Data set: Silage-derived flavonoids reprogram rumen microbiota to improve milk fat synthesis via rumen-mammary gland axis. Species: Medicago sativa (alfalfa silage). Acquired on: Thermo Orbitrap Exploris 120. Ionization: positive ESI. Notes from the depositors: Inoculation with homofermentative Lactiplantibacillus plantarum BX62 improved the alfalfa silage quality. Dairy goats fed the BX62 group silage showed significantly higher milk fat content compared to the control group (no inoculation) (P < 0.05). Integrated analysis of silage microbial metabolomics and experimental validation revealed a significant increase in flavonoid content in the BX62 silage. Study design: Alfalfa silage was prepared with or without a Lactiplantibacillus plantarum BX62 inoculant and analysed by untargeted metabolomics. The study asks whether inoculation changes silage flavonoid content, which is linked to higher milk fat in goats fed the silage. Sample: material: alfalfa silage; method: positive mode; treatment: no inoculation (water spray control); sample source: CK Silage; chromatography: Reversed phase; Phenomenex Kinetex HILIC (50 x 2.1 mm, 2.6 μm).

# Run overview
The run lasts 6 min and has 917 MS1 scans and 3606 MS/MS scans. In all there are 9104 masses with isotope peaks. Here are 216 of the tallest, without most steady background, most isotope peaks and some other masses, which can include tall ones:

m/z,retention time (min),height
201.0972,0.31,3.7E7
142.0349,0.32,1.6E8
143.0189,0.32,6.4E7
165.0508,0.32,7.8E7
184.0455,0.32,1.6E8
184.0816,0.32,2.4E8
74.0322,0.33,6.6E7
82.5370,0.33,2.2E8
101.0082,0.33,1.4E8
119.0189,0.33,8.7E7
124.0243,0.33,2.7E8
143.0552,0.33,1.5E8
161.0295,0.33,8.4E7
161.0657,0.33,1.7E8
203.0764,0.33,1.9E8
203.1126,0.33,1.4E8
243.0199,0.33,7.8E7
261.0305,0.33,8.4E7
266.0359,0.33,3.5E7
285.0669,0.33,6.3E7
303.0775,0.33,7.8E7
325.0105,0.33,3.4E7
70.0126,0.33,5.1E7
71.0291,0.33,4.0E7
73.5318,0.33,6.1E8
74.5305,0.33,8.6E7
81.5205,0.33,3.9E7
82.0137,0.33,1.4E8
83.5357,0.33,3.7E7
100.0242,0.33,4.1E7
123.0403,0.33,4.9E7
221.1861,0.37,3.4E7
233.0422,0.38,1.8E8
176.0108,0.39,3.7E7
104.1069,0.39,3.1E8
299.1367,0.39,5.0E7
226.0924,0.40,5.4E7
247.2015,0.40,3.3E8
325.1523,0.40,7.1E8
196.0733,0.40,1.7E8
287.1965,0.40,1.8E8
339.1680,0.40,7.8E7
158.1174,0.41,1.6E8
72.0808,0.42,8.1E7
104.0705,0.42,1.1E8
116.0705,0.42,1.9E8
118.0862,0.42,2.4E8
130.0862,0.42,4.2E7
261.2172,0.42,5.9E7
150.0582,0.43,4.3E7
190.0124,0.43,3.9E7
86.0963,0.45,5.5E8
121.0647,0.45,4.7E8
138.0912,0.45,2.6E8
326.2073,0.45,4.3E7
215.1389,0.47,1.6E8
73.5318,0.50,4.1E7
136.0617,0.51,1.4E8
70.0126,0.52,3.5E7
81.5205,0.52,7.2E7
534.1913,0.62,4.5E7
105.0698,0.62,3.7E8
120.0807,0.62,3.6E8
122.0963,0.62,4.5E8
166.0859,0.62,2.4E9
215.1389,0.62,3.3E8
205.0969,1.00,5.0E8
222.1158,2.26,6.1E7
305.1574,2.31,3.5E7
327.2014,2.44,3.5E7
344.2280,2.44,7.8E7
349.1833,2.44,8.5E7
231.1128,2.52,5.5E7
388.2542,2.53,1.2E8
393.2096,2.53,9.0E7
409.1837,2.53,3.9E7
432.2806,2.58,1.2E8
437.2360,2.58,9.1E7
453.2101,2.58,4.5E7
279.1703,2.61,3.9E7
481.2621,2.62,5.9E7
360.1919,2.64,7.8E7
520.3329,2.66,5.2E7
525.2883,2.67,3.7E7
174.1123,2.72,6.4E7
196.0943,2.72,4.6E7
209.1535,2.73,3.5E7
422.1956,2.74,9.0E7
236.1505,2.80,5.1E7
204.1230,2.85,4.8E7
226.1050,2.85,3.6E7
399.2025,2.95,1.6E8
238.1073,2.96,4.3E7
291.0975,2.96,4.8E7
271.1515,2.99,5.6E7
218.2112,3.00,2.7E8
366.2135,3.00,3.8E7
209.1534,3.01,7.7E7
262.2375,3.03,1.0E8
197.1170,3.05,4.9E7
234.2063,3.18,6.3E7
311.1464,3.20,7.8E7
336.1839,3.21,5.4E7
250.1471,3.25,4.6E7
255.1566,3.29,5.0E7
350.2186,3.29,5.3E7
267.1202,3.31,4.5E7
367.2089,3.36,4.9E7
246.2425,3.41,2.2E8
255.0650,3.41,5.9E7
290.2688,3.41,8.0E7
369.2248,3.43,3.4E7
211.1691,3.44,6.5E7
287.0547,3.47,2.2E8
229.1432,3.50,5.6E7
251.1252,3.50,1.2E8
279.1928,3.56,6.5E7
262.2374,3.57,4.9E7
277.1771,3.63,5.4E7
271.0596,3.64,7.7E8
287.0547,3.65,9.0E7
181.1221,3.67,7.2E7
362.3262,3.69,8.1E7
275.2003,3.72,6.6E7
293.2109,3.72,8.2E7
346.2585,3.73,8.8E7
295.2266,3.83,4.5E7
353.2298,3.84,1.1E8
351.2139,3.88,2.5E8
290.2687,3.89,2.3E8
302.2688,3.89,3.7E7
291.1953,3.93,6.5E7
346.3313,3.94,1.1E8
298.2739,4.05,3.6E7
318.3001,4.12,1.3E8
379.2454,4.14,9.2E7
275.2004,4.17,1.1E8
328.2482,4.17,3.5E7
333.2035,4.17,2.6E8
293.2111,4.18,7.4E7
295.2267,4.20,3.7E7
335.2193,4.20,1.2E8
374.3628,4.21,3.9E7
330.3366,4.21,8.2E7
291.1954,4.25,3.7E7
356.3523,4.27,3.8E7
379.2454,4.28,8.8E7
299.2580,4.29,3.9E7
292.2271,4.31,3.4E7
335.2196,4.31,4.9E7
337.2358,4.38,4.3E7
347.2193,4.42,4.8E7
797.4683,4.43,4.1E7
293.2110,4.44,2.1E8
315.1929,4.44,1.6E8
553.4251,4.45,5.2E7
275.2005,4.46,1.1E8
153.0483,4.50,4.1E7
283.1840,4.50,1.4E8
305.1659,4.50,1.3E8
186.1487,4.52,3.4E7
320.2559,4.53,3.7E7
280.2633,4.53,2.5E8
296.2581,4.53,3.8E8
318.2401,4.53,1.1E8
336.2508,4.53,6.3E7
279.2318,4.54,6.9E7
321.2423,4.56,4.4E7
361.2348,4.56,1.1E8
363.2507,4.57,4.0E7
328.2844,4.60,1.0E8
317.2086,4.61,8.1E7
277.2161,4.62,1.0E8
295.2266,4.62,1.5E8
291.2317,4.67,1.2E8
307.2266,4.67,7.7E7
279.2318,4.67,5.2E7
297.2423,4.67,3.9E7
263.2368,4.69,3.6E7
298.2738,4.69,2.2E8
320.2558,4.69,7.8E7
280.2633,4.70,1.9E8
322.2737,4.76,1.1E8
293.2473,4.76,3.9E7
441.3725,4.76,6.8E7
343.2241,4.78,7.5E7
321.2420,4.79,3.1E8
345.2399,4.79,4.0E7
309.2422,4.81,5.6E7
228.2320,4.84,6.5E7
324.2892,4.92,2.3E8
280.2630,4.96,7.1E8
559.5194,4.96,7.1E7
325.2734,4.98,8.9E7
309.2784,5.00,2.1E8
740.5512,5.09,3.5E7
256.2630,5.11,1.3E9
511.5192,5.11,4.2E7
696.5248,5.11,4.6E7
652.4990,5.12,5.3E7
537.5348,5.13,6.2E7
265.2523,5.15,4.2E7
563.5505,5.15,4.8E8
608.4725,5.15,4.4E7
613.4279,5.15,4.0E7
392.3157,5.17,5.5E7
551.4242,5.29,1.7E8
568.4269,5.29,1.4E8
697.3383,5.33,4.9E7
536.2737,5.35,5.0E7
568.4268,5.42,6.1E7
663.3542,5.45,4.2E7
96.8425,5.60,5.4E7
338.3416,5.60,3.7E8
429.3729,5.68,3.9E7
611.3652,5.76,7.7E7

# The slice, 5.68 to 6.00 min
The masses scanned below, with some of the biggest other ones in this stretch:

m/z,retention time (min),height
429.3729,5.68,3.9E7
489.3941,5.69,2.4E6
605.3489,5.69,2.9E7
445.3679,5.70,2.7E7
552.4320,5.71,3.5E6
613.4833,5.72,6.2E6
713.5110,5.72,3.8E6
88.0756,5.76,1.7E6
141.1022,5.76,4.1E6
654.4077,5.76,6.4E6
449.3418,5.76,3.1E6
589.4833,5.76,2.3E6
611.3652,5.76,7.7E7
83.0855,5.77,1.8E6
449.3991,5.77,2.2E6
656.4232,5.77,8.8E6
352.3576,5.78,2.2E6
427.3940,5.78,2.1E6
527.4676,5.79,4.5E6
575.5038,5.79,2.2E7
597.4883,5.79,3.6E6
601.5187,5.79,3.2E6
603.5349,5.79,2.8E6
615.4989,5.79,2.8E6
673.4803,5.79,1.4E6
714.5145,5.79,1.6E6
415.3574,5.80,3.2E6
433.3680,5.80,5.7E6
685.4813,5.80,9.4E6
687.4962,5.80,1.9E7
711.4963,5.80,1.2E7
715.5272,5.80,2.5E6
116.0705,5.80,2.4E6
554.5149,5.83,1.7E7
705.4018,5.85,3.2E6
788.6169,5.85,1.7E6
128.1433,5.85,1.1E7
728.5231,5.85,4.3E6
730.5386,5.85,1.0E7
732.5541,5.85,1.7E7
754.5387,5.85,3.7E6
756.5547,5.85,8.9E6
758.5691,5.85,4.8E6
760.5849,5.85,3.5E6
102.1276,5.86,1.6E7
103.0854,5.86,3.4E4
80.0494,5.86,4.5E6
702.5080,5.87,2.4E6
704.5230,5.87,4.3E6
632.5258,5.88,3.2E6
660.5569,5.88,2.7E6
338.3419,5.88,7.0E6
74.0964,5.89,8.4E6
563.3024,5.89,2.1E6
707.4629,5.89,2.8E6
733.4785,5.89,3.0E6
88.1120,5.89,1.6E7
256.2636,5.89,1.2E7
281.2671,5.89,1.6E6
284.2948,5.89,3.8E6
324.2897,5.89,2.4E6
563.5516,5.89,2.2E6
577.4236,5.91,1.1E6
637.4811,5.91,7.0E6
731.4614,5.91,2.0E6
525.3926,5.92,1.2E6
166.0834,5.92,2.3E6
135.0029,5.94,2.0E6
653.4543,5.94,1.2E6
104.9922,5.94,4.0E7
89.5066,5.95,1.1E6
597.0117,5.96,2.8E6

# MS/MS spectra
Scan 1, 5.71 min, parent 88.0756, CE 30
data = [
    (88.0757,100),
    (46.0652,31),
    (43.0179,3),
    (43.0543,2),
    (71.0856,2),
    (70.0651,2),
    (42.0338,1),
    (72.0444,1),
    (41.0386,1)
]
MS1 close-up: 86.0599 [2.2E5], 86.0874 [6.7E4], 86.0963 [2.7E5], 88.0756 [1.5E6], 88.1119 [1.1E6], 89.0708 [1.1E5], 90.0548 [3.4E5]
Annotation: C4H10NO+; most likely C4H9NO as [M+H]+. No structure assigned.
Candidates for C4H9NO [M+H]+, with the chance of each:
Dimethylacetamide, CC(=O)N(C)C: 0.37
N-ethylacetamide, CCNC(C)=O: 0.11
other: 0.52
Peak formulas, by exact mass:
42.0338 C2H4N+ (loss of C2H6O)
43.0179 C2H3O+ (loss of C2H7N)
43.0543 C3H7+ (loss of CH3NO)
46.0652 C2H8N+ (loss of C2H2O)
70.0651 C4H8N+ (loss of H2O)
88.0757 C4H10NO+ (precursor)

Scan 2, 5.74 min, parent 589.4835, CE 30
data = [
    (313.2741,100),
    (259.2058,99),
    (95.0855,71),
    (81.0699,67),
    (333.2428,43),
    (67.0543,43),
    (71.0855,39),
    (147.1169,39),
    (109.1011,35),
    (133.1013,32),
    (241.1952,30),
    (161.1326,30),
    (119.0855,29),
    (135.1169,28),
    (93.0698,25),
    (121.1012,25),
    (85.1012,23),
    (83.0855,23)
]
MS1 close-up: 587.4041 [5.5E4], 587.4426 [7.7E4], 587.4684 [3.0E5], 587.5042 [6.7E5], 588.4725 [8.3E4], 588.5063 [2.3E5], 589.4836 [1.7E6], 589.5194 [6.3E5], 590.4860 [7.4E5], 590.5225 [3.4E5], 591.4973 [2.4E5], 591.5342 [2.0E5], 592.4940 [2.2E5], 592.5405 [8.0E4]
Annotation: Composition C37H65O5+; not identified further. Likely class: Glycerolipids.
Peak formulas, by exact mass:
67.0543 C5H7+
71.0855 C5H11+
81.0699 C6H9+
83.0855 C6H11+
85.1012 C6H13+
93.0698 C7H9+
95.0855 C7H11+
109.1011 C8H13+
119.0855 C9H11+
121.1012 C9H13+
133.1013 C10H13+
135.1169 C10H15+
147.1169 C11H15+
161.1326 C12H17+
241.1952 C18H25+
259.2058 C18H27O+
313.2741 C19H37O3+
333.2428 C21H33O3+

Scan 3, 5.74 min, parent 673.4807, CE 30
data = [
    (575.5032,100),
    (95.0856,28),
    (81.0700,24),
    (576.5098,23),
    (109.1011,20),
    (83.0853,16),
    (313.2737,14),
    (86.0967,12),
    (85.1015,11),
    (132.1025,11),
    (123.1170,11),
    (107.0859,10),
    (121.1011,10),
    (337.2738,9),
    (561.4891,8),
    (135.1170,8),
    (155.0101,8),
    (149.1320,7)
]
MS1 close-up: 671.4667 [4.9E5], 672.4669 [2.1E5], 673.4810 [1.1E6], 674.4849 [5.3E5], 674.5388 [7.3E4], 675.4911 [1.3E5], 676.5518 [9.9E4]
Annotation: Neutral losses: H3PO4 to 575.5032. Low-mass fragments fit 149.1320 C11H17+, 135.1170 C10H15+, 132.1025 C6H14NO2+, 123.1170 C9H15+, 121.1011 C9H13+, 109.1011 C8H13+, 107.0859 C8H11+, 95.0856 C7H11+, 86.0967 C5H12N+, 85.1015 C6H13+, 83.0853 C6H11+, 81.0700 C6H9+.

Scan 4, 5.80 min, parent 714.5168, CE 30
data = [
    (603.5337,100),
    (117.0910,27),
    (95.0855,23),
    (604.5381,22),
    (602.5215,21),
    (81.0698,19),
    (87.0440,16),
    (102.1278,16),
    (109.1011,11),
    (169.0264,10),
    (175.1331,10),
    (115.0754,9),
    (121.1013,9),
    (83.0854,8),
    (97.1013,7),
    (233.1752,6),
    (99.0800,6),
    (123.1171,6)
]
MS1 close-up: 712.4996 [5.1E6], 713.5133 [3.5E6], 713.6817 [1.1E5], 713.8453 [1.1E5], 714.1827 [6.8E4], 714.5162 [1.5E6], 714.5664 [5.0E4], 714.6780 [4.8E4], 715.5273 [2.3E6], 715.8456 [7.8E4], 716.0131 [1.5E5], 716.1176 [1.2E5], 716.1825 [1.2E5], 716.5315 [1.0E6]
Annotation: Low-mass fragments fit 123.1171 C9H15+, 121.1013 C9H13+, 117.0910 C6H13O2+, 115.0754 C6H11O2+, 109.1011 C8H13+, 102.1278 C6H16N+, 97.1013 C7H13+, 95.0855 C7H11+, 87.0440 C4H7O2+, 83.0854 C6H11+, 81.0698 C6H9+.

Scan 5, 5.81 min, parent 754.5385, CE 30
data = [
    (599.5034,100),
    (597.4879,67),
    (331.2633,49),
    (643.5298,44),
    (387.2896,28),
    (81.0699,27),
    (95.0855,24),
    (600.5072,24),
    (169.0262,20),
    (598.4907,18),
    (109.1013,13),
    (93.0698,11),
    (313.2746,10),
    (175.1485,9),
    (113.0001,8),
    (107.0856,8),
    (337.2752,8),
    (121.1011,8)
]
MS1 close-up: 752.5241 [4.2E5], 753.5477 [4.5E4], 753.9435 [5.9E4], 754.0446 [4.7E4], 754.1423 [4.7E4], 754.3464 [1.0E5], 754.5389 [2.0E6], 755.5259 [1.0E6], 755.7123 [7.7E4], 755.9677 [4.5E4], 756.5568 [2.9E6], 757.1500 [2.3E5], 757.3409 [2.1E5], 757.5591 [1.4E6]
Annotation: Likely the lipid PA 39:5 (C42H73O8P, [M+NH4]+).
Peak formulas, by exact mass:
81.0699 C6H9+
93.0698 C7H9+
95.0855 C7H11+
107.0856 C8H11+
109.1013 C8H13+
113.0001 CH6O4P+
121.1011 C9H13+
169.0262 C4H10O5P+
175.1485 C13H19+
313.2746 C19H37O3+
331.2633 C22H35O2+
387.2896 C25H39O3+
597.4879 C39H65O4+
599.5034 C39H67O4+ (loss of C3H10NO4P)
643.5298 C41H71O5+ (loss of CH6NO3P)

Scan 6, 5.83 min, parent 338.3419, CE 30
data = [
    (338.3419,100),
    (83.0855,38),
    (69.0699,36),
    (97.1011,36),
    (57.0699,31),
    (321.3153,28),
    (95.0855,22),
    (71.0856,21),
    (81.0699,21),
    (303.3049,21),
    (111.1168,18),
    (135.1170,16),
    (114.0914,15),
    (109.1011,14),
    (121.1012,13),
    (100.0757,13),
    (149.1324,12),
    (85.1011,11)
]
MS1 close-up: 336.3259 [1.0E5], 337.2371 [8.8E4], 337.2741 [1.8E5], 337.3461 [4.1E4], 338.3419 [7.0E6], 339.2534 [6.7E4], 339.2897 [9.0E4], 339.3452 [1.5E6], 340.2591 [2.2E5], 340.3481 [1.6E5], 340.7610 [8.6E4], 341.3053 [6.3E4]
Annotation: C22H44NO+; most likely C22H43NO as [M+H]+. No structure assigned. Likely class: Fatty Acyls.
Peak formulas, by exact mass:
57.0699 C4H9+
69.0699 C5H9+
71.0856 C5H11+
81.0699 C6H9+
83.0855 C6H11+
85.1011 C6H13+
95.0855 C7H11+
97.1011 C7H13+
100.0757 C5H10NO+
109.1011 C8H13+
111.1168 C8H15+
114.0914 C6H12NO+
121.1012 C9H13+
135.1170 C10H15+
149.1324 C11H17+
303.3049 C22H39+ (loss of H2O + NH3)
321.3153 C22H41O+ (loss of NH3)
338.3419 C22H44NO+ (precursor)

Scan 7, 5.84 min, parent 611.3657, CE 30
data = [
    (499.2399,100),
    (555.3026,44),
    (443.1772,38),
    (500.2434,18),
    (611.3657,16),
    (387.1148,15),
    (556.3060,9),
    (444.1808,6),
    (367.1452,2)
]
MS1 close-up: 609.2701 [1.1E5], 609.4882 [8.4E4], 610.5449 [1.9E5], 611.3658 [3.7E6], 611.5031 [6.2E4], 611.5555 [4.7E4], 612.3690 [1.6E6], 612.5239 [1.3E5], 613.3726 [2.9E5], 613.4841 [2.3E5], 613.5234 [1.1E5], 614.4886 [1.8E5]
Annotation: Tentative composition C40H52O3P+. Likely class: Benzene and substituted derivatives.
Candidates for C40H51O3P [M+H]+, with the chance of each:
CC(C)(C)c1ccc(OP(Oc2ccc(-c3ccccc3)cc2)Oc2ccc(C(C)(C)C)cc2C(C)(C)C)c(C(C)(C)C)c1 (in silico): 0.10
other: 0.90
Peak formulas, by exact mass:
387.1148 C24H20O3P+
443.1772 C28H28O3P+ (loss of C12H24)
499.2399 C32H36O3P+ (loss of C8H16)
555.3026 C36H44O3P+ (loss of C4H8)
611.3657 C40H52O3P+ (precursor)

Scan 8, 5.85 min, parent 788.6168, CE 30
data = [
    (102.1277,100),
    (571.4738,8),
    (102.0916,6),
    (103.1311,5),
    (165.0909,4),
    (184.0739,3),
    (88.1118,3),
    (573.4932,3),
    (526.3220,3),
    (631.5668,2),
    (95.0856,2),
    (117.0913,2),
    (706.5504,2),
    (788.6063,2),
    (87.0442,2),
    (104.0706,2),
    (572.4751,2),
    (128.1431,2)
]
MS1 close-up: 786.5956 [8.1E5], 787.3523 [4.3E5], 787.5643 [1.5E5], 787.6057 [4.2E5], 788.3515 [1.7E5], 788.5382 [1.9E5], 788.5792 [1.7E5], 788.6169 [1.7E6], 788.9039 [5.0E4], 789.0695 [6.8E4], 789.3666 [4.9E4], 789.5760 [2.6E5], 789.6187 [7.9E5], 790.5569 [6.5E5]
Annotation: Low-mass fragments fit 102.1277 C6H16N+, 102.0916 C5H12NO+.

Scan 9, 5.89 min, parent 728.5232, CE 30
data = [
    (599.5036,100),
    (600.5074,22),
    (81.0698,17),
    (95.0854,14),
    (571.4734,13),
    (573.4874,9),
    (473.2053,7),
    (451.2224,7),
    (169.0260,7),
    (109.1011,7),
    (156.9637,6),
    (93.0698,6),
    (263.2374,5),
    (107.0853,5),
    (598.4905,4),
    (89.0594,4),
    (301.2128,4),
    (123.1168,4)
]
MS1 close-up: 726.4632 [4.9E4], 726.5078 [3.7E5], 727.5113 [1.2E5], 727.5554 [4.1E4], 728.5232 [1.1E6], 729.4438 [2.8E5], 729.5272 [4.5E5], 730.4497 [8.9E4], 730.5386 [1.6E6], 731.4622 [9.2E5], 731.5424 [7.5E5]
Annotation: [M+NH4]+ of C40H71O8P; probably CCCCCC=CCC=CCCCCCCCC(=O)OCC(COP(=O)(O)OC)OC(=O)CCCCCCCC=CCC=CCCCCC or a near isomer.
Peak formulas, by exact mass:
81.0698 C6H9+
93.0698 C7H9+
95.0854 C7H11+
107.0853 C8H11+
109.1011 C8H13+
169.0260 C4H10O5P+
263.2374 C18H31O+
571.4734 C37H63O4+
573.4874 C37H65O4+ (loss of C3H10NO4P)
599.5036 C39H67O4+

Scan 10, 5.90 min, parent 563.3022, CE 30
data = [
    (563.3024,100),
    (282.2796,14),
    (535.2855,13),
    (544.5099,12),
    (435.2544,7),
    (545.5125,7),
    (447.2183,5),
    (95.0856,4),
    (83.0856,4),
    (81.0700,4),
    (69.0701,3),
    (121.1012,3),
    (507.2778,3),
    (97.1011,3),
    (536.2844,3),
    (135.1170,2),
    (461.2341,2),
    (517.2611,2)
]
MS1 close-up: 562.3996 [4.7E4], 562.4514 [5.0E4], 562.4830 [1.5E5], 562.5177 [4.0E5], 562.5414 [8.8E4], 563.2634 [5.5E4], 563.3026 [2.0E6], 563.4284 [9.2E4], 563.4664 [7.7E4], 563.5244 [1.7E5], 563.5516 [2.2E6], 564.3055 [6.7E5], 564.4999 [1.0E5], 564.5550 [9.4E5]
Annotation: Low-mass fragments fit 135.1170 C10H15+, 121.1012 C9H13+, 97.1011 C7H13+, 95.0856 C7H11+, 83.0856 C6H11+, 81.0700 C6H9+, 69.0701 C5H9+. The spectrum may be mixed.

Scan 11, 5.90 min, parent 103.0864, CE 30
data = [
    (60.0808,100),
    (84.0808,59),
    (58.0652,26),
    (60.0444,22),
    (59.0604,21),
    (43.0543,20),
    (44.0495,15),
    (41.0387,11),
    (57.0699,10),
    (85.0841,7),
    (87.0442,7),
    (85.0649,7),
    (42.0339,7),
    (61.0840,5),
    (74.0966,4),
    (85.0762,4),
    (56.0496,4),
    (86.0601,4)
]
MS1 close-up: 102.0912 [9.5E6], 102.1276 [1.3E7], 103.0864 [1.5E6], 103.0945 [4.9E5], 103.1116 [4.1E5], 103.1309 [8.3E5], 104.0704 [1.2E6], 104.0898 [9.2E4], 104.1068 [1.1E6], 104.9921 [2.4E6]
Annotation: C4H11N2O+; most likely C4H10N2O as [M+H]+. No structure assigned. The spectrum may be mixed.
Peak formulas, by exact mass:
41.0387 C3H5+ (loss of CH6N2O)
42.0339 C2H4N+ (loss of C2H7NO)
43.0543 C3H7+ (loss of CH4N2O)
44.0495 C2H6N+ (loss of C2H5NO)
58.0652 C3H8N+ (loss of CH3NO)
59.0604 C2H7N2+ (loss of C2H4O)
60.0444 C2H6NO+ (loss of C2H5N)
60.0808 C3H10N+ (loss of HNCO)

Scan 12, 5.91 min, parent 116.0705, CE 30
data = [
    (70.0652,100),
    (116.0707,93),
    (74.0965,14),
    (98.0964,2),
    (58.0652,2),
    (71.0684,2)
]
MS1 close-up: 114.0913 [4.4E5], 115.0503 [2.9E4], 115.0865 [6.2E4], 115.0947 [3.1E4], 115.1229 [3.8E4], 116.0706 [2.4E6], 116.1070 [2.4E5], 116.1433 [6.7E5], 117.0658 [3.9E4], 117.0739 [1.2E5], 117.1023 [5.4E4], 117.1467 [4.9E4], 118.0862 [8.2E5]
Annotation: Likely Proline, O=C(O)C1CCCN1 (C5H9NO2, [M+H]+). Likely class: Carboxylic acids and derivatives.
Candidates for C5H9NO2 [M+H]+, with the chance of each:
Proline, O=C(O)C1CCCN1: 0.79
2-(prop-1-enylamino)acetic acid, CC=CNCC(=O)O: 0.03
other: 0.18
Peak formulas, by exact mass:
70.0652 C4H8N+ pyrrolinium (proline/pyrrolidine immonium)
116.0707 C5H10NO2+ (precursor)

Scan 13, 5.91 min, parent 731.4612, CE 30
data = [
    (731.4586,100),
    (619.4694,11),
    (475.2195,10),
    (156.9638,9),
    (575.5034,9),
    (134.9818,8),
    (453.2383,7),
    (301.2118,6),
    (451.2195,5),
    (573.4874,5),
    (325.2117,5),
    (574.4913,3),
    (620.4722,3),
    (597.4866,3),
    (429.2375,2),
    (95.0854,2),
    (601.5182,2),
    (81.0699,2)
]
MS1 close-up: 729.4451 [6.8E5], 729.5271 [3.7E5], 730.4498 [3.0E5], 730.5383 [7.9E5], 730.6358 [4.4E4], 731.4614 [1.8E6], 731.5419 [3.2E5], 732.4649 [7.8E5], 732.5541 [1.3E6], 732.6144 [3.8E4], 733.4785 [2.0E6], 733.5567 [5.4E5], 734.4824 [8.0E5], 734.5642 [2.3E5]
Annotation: Low-mass fragments fit 95.0854 C7H11+, 81.0699 C6H9+.

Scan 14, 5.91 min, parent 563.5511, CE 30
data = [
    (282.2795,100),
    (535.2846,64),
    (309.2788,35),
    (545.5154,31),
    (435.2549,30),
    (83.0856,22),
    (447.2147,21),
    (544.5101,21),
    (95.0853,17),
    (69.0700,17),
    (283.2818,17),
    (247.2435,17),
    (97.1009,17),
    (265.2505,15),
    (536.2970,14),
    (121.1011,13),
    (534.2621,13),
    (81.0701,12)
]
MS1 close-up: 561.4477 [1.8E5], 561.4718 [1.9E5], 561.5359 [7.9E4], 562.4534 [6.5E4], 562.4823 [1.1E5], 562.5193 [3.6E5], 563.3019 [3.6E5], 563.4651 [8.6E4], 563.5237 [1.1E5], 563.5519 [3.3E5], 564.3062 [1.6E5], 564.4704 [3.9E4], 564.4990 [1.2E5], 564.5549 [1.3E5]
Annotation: Tentative composition C36H71N2O2+. The spectrum may be mixed.
Peak formulas, by exact mass:
69.0700 C5H9+
81.0701 C6H9+
83.0856 C6H11+
95.0853 C7H11+
97.1009 C7H13+
121.1011 C9H13+
282.2795 C18H36NO+
309.2788 C20H37O2+
545.5154 C36H67NO2+•

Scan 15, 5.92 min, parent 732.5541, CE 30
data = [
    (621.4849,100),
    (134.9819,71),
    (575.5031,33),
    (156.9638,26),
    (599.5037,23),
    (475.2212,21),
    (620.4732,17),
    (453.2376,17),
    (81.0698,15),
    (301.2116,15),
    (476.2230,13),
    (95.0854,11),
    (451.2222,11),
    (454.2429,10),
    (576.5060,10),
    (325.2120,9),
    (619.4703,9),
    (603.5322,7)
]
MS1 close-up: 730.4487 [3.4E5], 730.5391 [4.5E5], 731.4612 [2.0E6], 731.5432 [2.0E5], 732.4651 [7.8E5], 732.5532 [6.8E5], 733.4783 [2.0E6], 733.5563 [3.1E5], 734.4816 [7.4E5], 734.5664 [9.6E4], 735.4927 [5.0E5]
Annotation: Tentative composition C40H79NO8P+. The spectrum may be mixed.

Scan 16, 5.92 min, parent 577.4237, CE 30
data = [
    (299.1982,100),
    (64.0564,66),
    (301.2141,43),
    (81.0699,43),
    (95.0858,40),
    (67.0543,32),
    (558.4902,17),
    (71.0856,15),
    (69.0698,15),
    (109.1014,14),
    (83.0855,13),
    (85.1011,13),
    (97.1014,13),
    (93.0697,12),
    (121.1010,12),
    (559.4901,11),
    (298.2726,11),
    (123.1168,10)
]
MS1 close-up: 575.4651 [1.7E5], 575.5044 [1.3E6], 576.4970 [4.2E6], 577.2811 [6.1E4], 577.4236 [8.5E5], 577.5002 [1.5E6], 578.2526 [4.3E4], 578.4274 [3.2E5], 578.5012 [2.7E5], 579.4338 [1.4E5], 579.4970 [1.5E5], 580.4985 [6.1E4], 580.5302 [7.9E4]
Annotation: Low-mass fragments fit 123.1168 C9H15+, 121.1010 C9H13+, 109.1014 C8H13+, 97.1014 C7H13+, 95.0858 C7H11+, 93.0697 C7H9+, 85.1011 C6H13+, 83.0855 C6H11+, 81.0699 C6H9+, 71.0856 C5H11+, 69.0698 C5H9+, 67.0543 C5H7+. The spectrum may be mixed.

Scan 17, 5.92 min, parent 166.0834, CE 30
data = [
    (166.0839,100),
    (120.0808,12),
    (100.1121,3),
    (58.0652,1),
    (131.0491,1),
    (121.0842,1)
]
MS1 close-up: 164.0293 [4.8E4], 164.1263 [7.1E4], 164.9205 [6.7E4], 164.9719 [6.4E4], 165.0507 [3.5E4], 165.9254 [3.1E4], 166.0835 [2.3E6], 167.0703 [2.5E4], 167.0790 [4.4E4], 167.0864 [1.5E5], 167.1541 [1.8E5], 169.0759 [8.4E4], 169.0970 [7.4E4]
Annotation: Tentative composition C7H13NNaO2+. Another ion of the same compound would help confirm this.

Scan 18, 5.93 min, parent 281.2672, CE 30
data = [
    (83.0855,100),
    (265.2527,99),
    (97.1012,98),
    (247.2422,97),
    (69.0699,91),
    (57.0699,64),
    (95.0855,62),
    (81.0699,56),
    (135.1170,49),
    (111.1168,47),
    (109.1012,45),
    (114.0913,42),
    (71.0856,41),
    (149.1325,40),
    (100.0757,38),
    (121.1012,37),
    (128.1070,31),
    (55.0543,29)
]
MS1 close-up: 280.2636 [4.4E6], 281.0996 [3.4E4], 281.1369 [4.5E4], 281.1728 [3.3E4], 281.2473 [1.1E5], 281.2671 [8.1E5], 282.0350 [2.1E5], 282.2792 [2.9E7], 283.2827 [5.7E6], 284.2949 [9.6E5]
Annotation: Tentatively the lipid FA 18:2 amide (C18H33NO, [M+H]+). What was isolated is the M+1 isotope of that ion.

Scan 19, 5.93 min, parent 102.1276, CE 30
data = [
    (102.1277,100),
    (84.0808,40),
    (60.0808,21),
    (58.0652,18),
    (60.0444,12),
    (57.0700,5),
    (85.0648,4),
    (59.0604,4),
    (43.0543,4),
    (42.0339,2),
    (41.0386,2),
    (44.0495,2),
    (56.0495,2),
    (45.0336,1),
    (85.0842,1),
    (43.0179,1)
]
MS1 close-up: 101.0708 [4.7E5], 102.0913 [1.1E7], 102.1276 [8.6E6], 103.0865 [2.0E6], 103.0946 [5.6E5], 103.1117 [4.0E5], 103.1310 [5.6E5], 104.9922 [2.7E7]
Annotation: Composition C6H16N+; not identified further. The spectrum may be mixed.

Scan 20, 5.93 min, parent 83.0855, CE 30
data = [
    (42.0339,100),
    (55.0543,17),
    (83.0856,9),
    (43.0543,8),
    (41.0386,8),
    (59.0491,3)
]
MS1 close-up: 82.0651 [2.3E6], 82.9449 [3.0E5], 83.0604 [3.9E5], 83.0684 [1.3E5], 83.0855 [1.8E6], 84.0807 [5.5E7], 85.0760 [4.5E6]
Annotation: Composition C6H11+; not identified further. Possibly formed in the source. Some main peaks are unassigned, so the spectrum may be mixed.

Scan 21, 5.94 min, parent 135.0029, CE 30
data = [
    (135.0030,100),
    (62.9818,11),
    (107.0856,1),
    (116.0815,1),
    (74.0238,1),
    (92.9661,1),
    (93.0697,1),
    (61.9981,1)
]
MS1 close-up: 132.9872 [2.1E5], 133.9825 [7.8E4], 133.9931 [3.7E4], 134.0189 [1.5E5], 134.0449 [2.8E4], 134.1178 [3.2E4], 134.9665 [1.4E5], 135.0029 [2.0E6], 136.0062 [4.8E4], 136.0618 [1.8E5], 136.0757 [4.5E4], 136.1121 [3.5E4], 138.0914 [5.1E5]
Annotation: Unknown.

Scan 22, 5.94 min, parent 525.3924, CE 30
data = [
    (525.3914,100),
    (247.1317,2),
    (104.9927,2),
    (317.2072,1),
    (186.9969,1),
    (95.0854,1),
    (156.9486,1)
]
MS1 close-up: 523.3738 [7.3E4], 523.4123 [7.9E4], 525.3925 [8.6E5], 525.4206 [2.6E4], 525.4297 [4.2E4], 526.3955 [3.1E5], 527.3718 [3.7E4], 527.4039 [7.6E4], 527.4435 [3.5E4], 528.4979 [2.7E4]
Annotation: Tentative composition C32H54NaO4+. Another ion of the same compound would help confirm this.

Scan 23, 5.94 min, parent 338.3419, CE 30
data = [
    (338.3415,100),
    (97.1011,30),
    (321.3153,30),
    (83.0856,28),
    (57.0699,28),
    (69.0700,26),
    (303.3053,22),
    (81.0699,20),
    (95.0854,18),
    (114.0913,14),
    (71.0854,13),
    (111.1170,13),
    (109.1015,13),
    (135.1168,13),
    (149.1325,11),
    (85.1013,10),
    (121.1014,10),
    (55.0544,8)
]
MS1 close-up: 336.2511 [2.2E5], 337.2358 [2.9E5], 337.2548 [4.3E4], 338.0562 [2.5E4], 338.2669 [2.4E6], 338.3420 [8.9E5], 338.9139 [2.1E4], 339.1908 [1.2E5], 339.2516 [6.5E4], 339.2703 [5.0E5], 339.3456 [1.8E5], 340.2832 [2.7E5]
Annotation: C22H44NO+; most likely C22H43NO as [M+H]+. No structure assigned. Likely class: Fatty Acyls. The spectrum may be mixed.
Peak formulas, by exact mass:
55.0544 C4H7+
57.0699 C4H9+
69.0700 C5H9+
71.0854 C5H11+
81.0699 C6H9+
83.0856 C6H11+
85.1013 C6H13+
95.0854 C7H11+
97.1011 C7H13+
109.1015 C8H13+
111.1170 C8H15+
114.0913 C6H12NO+
121.1014 C9H13+
135.1168 C10H15+
149.1325 C11H17+
303.3053 C22H39+ (loss of H2O + NH3)
321.3153 C22H41O+ (loss of NH3)
338.3415 C22H44NO+ (precursor)

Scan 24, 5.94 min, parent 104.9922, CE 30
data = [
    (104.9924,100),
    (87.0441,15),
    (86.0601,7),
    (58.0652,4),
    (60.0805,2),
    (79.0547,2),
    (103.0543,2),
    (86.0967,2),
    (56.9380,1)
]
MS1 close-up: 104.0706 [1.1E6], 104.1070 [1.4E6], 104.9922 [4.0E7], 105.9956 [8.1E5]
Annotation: Not annotated.

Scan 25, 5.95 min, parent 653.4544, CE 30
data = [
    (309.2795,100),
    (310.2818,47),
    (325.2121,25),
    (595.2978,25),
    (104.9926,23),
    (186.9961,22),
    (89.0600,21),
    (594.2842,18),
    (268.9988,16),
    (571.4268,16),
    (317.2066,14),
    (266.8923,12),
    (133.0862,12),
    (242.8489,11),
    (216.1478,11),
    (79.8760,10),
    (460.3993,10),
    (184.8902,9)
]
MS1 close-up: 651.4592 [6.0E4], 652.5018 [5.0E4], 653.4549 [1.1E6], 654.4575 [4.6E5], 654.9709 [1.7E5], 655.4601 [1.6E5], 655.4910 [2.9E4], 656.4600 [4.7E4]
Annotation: Composition C39H66KO5+; not identified further. Another ion of the same compound would help confirm this.

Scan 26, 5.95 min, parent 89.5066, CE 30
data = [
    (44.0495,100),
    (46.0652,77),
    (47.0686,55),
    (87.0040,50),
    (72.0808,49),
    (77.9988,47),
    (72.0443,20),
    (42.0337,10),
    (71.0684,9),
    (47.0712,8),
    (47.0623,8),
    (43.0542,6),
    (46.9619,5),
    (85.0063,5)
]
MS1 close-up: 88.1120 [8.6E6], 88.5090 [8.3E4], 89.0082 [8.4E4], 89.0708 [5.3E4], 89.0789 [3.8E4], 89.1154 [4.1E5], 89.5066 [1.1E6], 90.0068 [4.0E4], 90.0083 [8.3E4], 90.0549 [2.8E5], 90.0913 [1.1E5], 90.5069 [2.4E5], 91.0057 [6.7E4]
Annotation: No annotation. The spectrum may be mixed.

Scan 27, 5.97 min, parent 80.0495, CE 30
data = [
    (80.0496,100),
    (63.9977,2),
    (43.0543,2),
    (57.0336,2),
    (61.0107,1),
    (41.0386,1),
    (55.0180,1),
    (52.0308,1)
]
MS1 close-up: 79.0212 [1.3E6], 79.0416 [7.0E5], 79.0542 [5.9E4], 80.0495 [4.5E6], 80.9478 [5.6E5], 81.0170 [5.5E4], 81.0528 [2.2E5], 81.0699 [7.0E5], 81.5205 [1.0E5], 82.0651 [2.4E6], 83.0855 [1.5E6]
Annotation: Tentative composition C5H6N+.

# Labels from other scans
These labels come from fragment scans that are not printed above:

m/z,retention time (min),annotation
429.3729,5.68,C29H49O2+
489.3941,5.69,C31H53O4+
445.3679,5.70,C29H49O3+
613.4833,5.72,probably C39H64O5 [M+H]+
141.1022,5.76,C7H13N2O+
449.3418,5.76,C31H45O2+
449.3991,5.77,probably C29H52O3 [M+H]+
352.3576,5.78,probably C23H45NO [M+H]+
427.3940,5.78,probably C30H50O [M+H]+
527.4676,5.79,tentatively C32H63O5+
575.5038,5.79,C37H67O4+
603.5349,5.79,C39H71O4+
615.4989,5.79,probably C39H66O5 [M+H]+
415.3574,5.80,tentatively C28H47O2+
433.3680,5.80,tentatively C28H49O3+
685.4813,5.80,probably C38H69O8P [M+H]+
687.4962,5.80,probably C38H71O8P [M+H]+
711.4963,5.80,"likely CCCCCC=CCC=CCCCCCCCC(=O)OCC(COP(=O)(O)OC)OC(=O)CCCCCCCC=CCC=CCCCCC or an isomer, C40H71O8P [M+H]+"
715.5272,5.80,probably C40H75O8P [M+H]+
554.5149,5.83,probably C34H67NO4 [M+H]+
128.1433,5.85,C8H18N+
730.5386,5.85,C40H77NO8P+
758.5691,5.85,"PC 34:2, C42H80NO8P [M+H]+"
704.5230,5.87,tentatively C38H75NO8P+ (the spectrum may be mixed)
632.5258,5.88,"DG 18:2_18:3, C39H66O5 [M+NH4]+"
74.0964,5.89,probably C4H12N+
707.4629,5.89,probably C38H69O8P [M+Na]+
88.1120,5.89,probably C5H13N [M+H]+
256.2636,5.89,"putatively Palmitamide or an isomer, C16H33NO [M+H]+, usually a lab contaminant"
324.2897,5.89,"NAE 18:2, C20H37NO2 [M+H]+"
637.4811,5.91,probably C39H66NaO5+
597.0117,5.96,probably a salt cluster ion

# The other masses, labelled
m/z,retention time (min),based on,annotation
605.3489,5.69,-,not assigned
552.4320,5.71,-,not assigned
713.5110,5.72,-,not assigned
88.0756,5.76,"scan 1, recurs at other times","probably C4H9NO [M+H]+ (perhaps background, or a peak's tail)"
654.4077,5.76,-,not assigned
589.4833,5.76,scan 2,C37H65O5+
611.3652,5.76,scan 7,tentatively C40H52O3P+
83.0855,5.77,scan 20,probably C6H11+ (the spectrum may be mixed)
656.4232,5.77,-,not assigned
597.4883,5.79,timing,probably [M+H-H2O]+ of the molecule that gives 615.4989 (C39H66O5)
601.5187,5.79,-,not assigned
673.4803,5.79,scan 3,not assigned
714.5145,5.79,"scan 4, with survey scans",probably an isotope peak of 713.5110
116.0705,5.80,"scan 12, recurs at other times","likely Proline, C5H9NO2 [M+H]+ (perhaps background, or a peak's tail)"
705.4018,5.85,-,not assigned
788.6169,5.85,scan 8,not assigned
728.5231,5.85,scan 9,"likely CCCCCC=CCC=CCCCCCCCC(=O)OCC(COP(=O)(O)OC)OC(=O)CCCCCCCC=CCC=CCCCCC or an isomer, C40H71O8P [M+NH4]+"
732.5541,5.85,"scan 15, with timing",probably [M+NH4]+ of the molecule that gives 715.5272 (C40H75O8P)
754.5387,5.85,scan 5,"likely PA 39:5, C42H73O8P [M+NH4]+"
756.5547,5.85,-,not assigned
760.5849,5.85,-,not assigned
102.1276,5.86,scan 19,probably C6H16N+ (the spectrum may be mixed)
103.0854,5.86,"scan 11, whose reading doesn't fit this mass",not assigned
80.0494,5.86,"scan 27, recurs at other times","tentatively C5H6N+ (perhaps background, or a peak's tail)"
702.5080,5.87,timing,probably [M+NH4]+ of the molecule that gives 707.4629 (C38H69O8P)
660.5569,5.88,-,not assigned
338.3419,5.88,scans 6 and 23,probably C22H43NO [M+H]+
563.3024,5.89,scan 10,not assigned
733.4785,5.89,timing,probably [M+Na]+ of the molecule that gives 728.5231 (C40H71O8P)
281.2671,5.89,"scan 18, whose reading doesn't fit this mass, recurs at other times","not assigned (perhaps background, or a peak's tail)"
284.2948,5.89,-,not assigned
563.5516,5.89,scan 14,tentatively C36H71N2O2+ (the spectrum may be mixed)
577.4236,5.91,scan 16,not assigned
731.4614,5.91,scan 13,not assigned
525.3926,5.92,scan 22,tentatively C32H54NaO4+
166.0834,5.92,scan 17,tentatively C7H13NNaO2+
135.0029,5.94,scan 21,not assigned
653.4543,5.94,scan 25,probably C39H66KO5+
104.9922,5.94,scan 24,not assigned
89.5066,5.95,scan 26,not assigned

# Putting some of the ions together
- At 5.79 min, 2 masses probably come from one molecule, C39H66O5: 615.4989 [M+H]+ and 597.4883 [M+H-H2O]+.
- At 5.80 min, 2 masses probably come from one molecule, C40H75O8P: 715.5272 [M+H]+ and 732.5541 [M+NH4]+.
- At 5.85 min, 2 masses probably come from one molecule, likely CCCCCC=CCC=CCCCCCCCC(=O)OCC(COP(=O)(O)OC)OC(=O)CCCCCCCC=CCC=CCCCCC or an isomer (C40H71O8P): 728.5231 [M+NH4]+ and 733.4785 [M+Na]+.
- At 5.89 min, 2 masses probably come from one molecule, C38H69O8P: 707.4629 [M+Na]+ and 702.5080 [M+NH4]+.